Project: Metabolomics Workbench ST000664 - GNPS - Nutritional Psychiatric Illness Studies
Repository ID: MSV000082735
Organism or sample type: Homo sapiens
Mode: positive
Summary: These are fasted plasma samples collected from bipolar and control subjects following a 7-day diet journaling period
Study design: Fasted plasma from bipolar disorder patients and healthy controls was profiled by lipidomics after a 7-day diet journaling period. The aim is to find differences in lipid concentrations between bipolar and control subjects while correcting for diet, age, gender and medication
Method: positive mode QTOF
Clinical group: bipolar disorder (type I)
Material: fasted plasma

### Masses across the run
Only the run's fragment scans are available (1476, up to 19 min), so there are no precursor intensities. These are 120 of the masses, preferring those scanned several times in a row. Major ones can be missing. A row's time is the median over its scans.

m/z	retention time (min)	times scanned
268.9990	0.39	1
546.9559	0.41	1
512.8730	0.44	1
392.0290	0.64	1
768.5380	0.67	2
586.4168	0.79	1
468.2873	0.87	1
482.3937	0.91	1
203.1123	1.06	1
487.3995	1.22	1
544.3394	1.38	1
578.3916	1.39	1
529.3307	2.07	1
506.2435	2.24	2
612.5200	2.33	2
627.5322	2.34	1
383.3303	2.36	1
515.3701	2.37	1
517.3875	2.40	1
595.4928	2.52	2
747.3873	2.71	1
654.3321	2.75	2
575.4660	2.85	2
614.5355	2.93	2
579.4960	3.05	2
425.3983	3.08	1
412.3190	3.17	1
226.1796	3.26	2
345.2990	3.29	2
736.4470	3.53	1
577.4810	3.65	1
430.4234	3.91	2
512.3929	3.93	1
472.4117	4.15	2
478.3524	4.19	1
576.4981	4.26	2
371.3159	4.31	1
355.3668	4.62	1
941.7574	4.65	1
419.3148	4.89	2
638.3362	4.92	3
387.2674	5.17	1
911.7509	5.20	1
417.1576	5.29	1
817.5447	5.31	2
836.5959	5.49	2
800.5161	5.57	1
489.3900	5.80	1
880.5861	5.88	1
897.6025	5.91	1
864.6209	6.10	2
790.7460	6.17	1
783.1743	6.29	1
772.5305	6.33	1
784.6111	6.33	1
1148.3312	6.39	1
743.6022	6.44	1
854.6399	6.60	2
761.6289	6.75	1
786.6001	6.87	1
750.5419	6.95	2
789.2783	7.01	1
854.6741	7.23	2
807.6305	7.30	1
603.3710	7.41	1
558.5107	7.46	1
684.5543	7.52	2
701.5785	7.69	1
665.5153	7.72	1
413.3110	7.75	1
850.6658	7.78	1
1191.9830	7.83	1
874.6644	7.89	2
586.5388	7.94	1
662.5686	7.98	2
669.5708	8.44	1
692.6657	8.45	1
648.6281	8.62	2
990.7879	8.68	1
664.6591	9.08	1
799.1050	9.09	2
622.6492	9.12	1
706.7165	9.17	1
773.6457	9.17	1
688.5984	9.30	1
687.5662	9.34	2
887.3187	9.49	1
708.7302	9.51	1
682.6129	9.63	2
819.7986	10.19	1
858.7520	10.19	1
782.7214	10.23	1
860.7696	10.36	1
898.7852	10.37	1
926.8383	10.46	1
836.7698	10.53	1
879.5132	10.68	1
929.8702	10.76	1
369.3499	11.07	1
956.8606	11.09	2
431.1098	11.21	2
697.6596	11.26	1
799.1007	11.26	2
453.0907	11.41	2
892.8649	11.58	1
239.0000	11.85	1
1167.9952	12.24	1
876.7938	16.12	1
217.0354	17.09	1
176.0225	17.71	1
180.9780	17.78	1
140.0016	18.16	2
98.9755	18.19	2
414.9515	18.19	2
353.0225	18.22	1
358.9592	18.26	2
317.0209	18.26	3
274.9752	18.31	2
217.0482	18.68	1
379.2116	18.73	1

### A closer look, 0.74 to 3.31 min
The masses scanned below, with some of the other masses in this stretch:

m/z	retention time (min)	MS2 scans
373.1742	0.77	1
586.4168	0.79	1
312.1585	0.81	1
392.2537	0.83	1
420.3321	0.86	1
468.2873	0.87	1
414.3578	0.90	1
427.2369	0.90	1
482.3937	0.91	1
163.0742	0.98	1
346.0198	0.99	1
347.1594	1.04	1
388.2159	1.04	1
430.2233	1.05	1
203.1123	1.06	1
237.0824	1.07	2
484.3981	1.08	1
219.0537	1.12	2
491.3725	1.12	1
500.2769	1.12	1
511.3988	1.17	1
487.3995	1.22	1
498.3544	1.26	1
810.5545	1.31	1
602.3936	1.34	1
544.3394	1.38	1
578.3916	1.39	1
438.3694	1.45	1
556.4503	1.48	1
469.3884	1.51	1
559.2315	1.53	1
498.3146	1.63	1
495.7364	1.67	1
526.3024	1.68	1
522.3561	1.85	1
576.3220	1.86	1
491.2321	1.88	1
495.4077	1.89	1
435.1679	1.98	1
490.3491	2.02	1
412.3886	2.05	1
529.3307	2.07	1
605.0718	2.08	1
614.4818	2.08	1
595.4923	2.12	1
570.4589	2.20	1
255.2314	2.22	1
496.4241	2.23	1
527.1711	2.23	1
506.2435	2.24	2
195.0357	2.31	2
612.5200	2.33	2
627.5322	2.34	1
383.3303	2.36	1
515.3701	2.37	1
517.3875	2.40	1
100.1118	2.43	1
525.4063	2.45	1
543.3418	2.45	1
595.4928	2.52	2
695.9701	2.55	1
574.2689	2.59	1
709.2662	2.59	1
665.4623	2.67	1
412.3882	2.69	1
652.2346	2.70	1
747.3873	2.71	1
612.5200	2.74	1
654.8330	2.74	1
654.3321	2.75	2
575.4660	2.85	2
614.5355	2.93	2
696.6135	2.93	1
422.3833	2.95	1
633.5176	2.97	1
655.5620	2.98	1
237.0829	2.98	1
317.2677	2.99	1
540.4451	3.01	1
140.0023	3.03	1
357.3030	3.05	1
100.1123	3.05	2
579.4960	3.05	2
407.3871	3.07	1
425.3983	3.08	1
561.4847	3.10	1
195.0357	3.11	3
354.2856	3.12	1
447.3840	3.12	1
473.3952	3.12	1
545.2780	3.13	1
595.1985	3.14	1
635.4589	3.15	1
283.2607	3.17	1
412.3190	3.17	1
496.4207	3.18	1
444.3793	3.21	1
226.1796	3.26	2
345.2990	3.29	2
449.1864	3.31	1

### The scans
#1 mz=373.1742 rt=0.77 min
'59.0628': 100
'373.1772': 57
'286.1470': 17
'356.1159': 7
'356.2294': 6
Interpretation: Ion formula probably C20H25N2O5+. Another ion of the same compound would help confirm this. Some main peaks are unassigned, so the spectrum may be mixed.

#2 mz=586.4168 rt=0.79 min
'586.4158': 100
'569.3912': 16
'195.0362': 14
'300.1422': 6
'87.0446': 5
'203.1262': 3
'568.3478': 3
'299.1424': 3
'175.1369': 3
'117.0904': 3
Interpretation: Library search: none. No confident formula. Neutral losses: NH3 to 569.3912. Low-mass fragments fit 87.0446 C4H7O2+.

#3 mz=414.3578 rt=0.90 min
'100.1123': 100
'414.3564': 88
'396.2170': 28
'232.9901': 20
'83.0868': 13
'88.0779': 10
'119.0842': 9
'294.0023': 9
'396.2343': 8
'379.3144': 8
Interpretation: Ion formula probably C24H48NO4+.
Peak assignments: 414.3564 precursor; 100.1123 C6H14N+

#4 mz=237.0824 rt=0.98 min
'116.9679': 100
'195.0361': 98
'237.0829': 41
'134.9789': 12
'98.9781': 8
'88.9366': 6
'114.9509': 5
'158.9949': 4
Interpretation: Likely inorganic or metal-containing ion.

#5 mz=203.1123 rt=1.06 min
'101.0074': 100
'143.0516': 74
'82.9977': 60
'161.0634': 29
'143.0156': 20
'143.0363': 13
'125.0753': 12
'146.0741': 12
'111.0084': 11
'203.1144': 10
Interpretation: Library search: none. No confident formula.

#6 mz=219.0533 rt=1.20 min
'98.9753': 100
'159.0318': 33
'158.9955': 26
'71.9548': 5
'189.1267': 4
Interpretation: Likely metal adduct ion.

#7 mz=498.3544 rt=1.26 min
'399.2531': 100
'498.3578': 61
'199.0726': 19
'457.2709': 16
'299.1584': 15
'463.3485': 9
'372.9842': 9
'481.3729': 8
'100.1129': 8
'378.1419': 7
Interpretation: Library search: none. Tentative formulas, best first: C26H48N3O6+ 0.11. Low-mass fragments fit 100.1129 C6H14N+.

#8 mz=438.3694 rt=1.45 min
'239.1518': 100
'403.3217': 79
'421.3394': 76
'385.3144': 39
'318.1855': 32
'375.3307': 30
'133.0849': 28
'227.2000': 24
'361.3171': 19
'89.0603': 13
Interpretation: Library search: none. No confident formula. Low-mass fragments fit 89.0603 C4H9O2+.

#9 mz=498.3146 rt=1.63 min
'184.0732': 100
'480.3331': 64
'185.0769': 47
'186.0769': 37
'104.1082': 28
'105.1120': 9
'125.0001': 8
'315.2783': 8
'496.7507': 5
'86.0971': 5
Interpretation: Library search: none. No confident formula. Low-mass fragments fit 104.1082 C5H14NO+, 86.0971 C5H12N+. Commonly read as 104.1082 (choline), though other structures fit.

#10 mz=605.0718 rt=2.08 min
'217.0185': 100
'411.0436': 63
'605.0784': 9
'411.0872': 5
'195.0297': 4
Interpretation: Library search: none. Tentative formulas, best first: C24H22NaO17+ 0.12.

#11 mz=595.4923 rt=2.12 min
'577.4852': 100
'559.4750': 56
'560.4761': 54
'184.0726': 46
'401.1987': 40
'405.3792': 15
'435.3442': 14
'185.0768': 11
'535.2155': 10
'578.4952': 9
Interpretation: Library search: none. No confident formula. Neutral losses: H2O to 577.4852, 2 H2O to 559.4750.

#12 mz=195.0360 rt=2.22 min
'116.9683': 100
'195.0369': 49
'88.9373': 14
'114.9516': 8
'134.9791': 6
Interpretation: Likely inorganic or metal-containing ion.

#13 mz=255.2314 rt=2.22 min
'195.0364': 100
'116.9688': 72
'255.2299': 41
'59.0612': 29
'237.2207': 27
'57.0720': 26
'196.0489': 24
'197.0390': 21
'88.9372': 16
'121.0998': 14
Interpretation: Ion formula probably C16H31O2+. This spectrum alone may not be enough to confirm it. Some main peaks are unassigned, so the spectrum may be mixed.

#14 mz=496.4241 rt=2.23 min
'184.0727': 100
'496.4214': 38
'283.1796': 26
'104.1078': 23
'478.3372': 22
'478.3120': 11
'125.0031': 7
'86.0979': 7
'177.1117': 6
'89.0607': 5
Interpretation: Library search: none. No confident formula. Low-mass fragments fit 104.1078 C5H14NO+, 89.0607 C4H9O2+. Commonly read as 104.1078 (choline), though other structures fit.

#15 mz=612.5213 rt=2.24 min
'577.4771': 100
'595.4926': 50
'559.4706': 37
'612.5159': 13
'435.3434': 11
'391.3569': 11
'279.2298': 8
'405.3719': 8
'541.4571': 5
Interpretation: Ion formula probably C36H70NO6+. Another ion of the same compound would help confirm this.

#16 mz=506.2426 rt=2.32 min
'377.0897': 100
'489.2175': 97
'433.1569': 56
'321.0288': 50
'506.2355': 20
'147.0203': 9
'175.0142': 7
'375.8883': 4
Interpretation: Likely formula C23H38O7P2 ([M+NH4]+, ion C23H42NO7P2+).
Candidates for C23H38O7P2 [M+NH4]+, with the chance of each: CC(C)(C)c1cc(C(C)(C)C)c(OP2OCC3(CO2)COP(=O)(O)OC3)c(C(C)(C)C)c1 (in silico): 18%; something else: 82%
Peak assignments: 489.2175 C23H39O7P2+; 433.1569 C19H31O7P2+; 377.0897 C15H23O7P2+; 321.0288 C11H15O7P2+; 147.0203 C5H8O3P+

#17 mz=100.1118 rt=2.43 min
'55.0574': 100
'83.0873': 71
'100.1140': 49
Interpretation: Ion formula probably C6H14N+. This spectrum alone may not be enough to confirm it.

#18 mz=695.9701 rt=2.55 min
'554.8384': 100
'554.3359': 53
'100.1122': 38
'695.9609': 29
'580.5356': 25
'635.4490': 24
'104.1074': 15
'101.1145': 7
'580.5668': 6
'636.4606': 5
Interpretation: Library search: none. No confident formula. Low-mass fragments fit 104.1074 C5H14NO+, 100.1122 C6H14N+.

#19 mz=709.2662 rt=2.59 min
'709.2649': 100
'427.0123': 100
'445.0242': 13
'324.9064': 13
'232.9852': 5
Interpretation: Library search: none. Tentative formulas, best first: C27H50O19P+ 0.39.

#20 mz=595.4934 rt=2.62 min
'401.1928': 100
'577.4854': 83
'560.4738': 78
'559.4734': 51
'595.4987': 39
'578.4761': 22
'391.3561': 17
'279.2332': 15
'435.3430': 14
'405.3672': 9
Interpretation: Ion formula C36H67O6+; adduct and structure open. A better scan would help confirm this.

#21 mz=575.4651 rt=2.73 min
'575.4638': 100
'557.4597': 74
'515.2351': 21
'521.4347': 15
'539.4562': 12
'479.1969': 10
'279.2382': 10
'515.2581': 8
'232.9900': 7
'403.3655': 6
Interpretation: Ion formula probably C36H63O5+.
Peak assignments: 575.4638 precursor; 557.4597 C36H61O4+; 521.4347 C36H57O2+

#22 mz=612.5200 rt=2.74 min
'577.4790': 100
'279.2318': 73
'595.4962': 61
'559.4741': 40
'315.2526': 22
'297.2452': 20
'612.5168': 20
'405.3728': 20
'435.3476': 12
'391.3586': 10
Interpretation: Ion formula C36H70NO6+; adduct and structure open.
Peak assignments: 612.5168 precursor; 595.4962 C36H67O6+; 559.4741 C36H63O4+; 405.3728 C27H49O2+; 391.3586 C26H47O2+; 315.2526 C18H35O4+; 297.2452 C21H31N+•; 279.2318 C18H31O2+

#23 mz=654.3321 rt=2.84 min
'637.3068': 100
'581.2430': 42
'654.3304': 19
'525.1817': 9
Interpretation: Tentatively CC(C)(C)c1ccc(OP2(=O)OCC3(CO2)COP(=O)(Oc2ccc(C(C)(C)C)cc2C(C)(C)C)OC3)c(C(C)(C)C)c1 (C33H50O8P2, [M+NH4]+).
Candidates for C33H50O8P2 [M+NH4]+, with the chance of each: CC(C)(C)c1ccc(OP2(=O)OCC3(CO2)COP(=O)(Oc2ccc(C(C)(C)C)cc2C(C)(C)C)OC3)c(C(C)(C)C)c1: 63%; something else: 37%
Peak assignments: 654.3304 precursor; 637.3068 C33H51O8P2+; 581.2430 C29H43O8P2+; 525.1817 C25H35O8P2+

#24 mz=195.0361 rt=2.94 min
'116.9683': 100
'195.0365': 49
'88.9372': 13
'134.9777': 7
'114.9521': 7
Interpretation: Likely inorganic or metal-containing ion.

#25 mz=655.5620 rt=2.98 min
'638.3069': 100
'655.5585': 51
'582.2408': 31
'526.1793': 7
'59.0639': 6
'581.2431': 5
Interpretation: Ion formula C38H75N2O6+; adduct and structure open. Another ion of the same compound would help confirm this. Some main peaks are unassigned, so the spectrum may be mixed.

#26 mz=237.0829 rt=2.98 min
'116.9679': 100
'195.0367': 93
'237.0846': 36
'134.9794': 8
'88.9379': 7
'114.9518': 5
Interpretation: Likely inorganic or metal-containing ion.

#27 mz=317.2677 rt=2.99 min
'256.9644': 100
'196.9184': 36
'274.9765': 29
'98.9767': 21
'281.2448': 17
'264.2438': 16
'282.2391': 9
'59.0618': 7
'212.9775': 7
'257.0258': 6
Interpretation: Likely formula C18H36O4 ([M+H]+, ion C18H37O4+). Some main peaks are unassigned, so the spectrum may be mixed.

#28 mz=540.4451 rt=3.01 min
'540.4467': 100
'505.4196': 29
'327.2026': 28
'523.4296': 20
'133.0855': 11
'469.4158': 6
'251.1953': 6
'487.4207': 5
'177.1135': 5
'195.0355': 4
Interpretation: Ion formula probably C28H62NO8+. A better scan would help confirm this.

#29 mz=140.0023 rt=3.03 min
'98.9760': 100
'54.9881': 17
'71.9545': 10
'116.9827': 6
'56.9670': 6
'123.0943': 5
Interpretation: Likely inorganic or metal-containing ion.

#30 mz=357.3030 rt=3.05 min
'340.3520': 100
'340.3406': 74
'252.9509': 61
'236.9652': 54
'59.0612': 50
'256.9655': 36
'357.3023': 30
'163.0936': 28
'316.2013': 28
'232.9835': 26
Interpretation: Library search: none. No confident formula. Low-mass fragments fit 59.0612 C2H7N2+.

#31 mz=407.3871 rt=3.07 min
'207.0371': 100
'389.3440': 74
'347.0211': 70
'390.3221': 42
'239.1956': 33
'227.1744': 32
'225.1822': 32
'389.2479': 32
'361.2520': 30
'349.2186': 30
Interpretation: Ion formula probably C27H51O2+. May be an in-source fragment.

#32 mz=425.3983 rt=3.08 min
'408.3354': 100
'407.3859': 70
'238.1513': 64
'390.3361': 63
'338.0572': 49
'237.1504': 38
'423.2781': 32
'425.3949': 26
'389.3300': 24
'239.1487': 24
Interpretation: Ion formula probably C27H53O3+.

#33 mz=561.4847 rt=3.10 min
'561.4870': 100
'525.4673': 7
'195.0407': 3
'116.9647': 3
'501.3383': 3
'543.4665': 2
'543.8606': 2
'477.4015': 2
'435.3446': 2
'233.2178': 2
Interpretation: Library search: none. No confident formula. Neutral losses: 2 H2O to 525.4673.

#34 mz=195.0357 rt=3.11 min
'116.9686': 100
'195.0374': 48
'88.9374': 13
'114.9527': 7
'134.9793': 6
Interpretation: Likely inorganic or metal-containing ion.

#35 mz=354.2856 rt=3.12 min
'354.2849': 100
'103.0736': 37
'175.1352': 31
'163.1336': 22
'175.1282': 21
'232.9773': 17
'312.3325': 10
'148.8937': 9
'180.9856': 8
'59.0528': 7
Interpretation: Ion formula probably C17H40NO6+. A better scan would help confirm this.

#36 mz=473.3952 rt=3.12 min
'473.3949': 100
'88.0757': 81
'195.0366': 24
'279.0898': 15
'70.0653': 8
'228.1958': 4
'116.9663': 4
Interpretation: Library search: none. Tentative formulas, best first: C26H53N2O5+ 0.12. Low-mass fragments fit 88.0757 C4H10NO+, 70.0653 C4H8N+.

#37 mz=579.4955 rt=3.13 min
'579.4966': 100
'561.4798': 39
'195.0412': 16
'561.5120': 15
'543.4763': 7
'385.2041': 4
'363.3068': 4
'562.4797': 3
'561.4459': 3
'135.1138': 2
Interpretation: Ion formula probably C36H67O5+. A better scan would help confirm this.

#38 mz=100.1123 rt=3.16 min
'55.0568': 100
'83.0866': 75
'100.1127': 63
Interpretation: Ion formula C6H14N+; adduct and structure open.

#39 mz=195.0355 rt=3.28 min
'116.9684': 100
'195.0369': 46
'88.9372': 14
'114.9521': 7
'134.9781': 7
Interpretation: Likely inorganic or metal-containing ion.

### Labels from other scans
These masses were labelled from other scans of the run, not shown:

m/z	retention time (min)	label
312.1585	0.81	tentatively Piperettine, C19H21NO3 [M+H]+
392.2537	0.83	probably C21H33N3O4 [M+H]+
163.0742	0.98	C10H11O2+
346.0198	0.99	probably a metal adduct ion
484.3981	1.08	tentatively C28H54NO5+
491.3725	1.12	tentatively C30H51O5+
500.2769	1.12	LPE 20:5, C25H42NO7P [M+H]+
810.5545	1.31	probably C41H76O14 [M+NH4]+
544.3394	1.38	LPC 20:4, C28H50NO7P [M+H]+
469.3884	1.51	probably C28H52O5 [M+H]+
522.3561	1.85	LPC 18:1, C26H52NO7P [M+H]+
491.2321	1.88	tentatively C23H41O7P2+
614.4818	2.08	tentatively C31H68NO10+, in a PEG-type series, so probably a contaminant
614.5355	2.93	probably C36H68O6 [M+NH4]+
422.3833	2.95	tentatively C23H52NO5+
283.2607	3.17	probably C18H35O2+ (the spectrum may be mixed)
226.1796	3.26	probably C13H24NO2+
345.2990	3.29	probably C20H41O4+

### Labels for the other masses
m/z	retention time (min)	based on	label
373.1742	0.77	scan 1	tentatively C20H25N2O5+ (the spectrum may be mixed)
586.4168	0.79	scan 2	unlabelled
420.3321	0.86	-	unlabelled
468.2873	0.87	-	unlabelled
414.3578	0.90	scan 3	tentatively C24H48NO4+
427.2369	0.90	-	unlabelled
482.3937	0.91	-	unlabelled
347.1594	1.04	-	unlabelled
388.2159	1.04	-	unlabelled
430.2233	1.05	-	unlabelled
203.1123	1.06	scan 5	unlabelled
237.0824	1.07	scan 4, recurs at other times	probably an inorganic or metal-containing ion (perhaps background, or a peak's tail)
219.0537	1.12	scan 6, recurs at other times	probably a metal adduct ion (perhaps background, or a peak's tail)
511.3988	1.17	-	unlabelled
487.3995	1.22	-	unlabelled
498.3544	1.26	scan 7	unlabelled
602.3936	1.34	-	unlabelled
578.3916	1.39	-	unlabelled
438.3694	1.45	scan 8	unlabelled
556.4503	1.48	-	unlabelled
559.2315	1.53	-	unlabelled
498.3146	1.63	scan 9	unlabelled
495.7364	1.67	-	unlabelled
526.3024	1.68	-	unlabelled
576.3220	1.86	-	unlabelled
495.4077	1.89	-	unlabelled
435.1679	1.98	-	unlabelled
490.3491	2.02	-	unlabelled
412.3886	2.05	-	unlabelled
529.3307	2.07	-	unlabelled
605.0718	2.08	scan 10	unlabelled
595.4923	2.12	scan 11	unlabelled
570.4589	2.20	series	likely an ethoxylated polymer, in a series 44.026 Da apart in neutral mass
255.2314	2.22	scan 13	tentatively C16H31O2+ (the spectrum may be mixed)
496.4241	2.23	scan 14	unlabelled
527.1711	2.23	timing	probably [M+K]+ of the molecule that gives 506.2435 (C23H38O7P2)
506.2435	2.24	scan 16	probably C23H38O7P2 [M+NH4]+
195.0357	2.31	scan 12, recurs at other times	probably an inorganic or metal-containing ion (perhaps background, or a peak's tail)
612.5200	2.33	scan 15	tentatively C36H70NO6+
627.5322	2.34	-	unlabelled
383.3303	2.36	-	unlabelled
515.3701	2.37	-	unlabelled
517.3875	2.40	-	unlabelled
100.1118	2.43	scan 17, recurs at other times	tentatively C6H14N+ (perhaps background, or a peak's tail)
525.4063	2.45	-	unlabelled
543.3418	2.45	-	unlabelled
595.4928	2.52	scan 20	probably C36H67O6+
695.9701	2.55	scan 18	unlabelled
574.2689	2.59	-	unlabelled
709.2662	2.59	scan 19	unlabelled
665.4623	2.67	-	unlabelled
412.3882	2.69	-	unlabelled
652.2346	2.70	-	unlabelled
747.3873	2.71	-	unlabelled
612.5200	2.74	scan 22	C36H70NO6+
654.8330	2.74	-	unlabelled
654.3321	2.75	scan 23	tentatively CC(C)(C)c1ccc(OP2(=O)OCC3(CO2)COP(=O)(Oc2ccc(C(C)(C)C)cc2C(C)(C)C)OC3)c(C(C)(C)C)c1, C33H50O8P2 [M+NH4]+, usually a lab contaminant
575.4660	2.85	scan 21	tentatively C36H63O5+
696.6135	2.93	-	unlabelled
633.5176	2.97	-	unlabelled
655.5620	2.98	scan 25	probably C38H75N2O6+ (the spectrum may be mixed)
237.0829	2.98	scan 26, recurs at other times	probably an inorganic or metal-containing ion (perhaps background, or a peak's tail)
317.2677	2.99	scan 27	probably C18H36O4 [M+H]+ (the spectrum may be mixed)
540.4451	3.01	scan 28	tentatively C28H62NO8+
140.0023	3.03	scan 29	probably an inorganic or metal-containing ion
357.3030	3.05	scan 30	unlabelled
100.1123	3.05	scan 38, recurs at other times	probably C6H14N+ (perhaps background, or a peak's tail)
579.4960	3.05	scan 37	tentatively C36H67O5+
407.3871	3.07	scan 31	tentatively C27H51O2+
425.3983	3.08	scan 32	tentatively C27H53O3+
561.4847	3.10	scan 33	unlabelled
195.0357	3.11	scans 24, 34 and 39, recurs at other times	probably an inorganic or metal-containing ion (perhaps background, or a peak's tail)
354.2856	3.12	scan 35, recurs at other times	tentatively C17H40NO6+ (perhaps background, or a peak's tail)
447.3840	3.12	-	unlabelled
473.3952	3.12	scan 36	unlabelled
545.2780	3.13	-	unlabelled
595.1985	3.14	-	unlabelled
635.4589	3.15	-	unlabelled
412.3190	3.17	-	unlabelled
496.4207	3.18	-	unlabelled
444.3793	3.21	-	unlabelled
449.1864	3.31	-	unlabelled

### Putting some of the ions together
- At 2.24 min, 2 masses probably come from one molecule, C23H38O7P2: 506.2435 [M+NH4]+ and 527.1711 [M+K]+.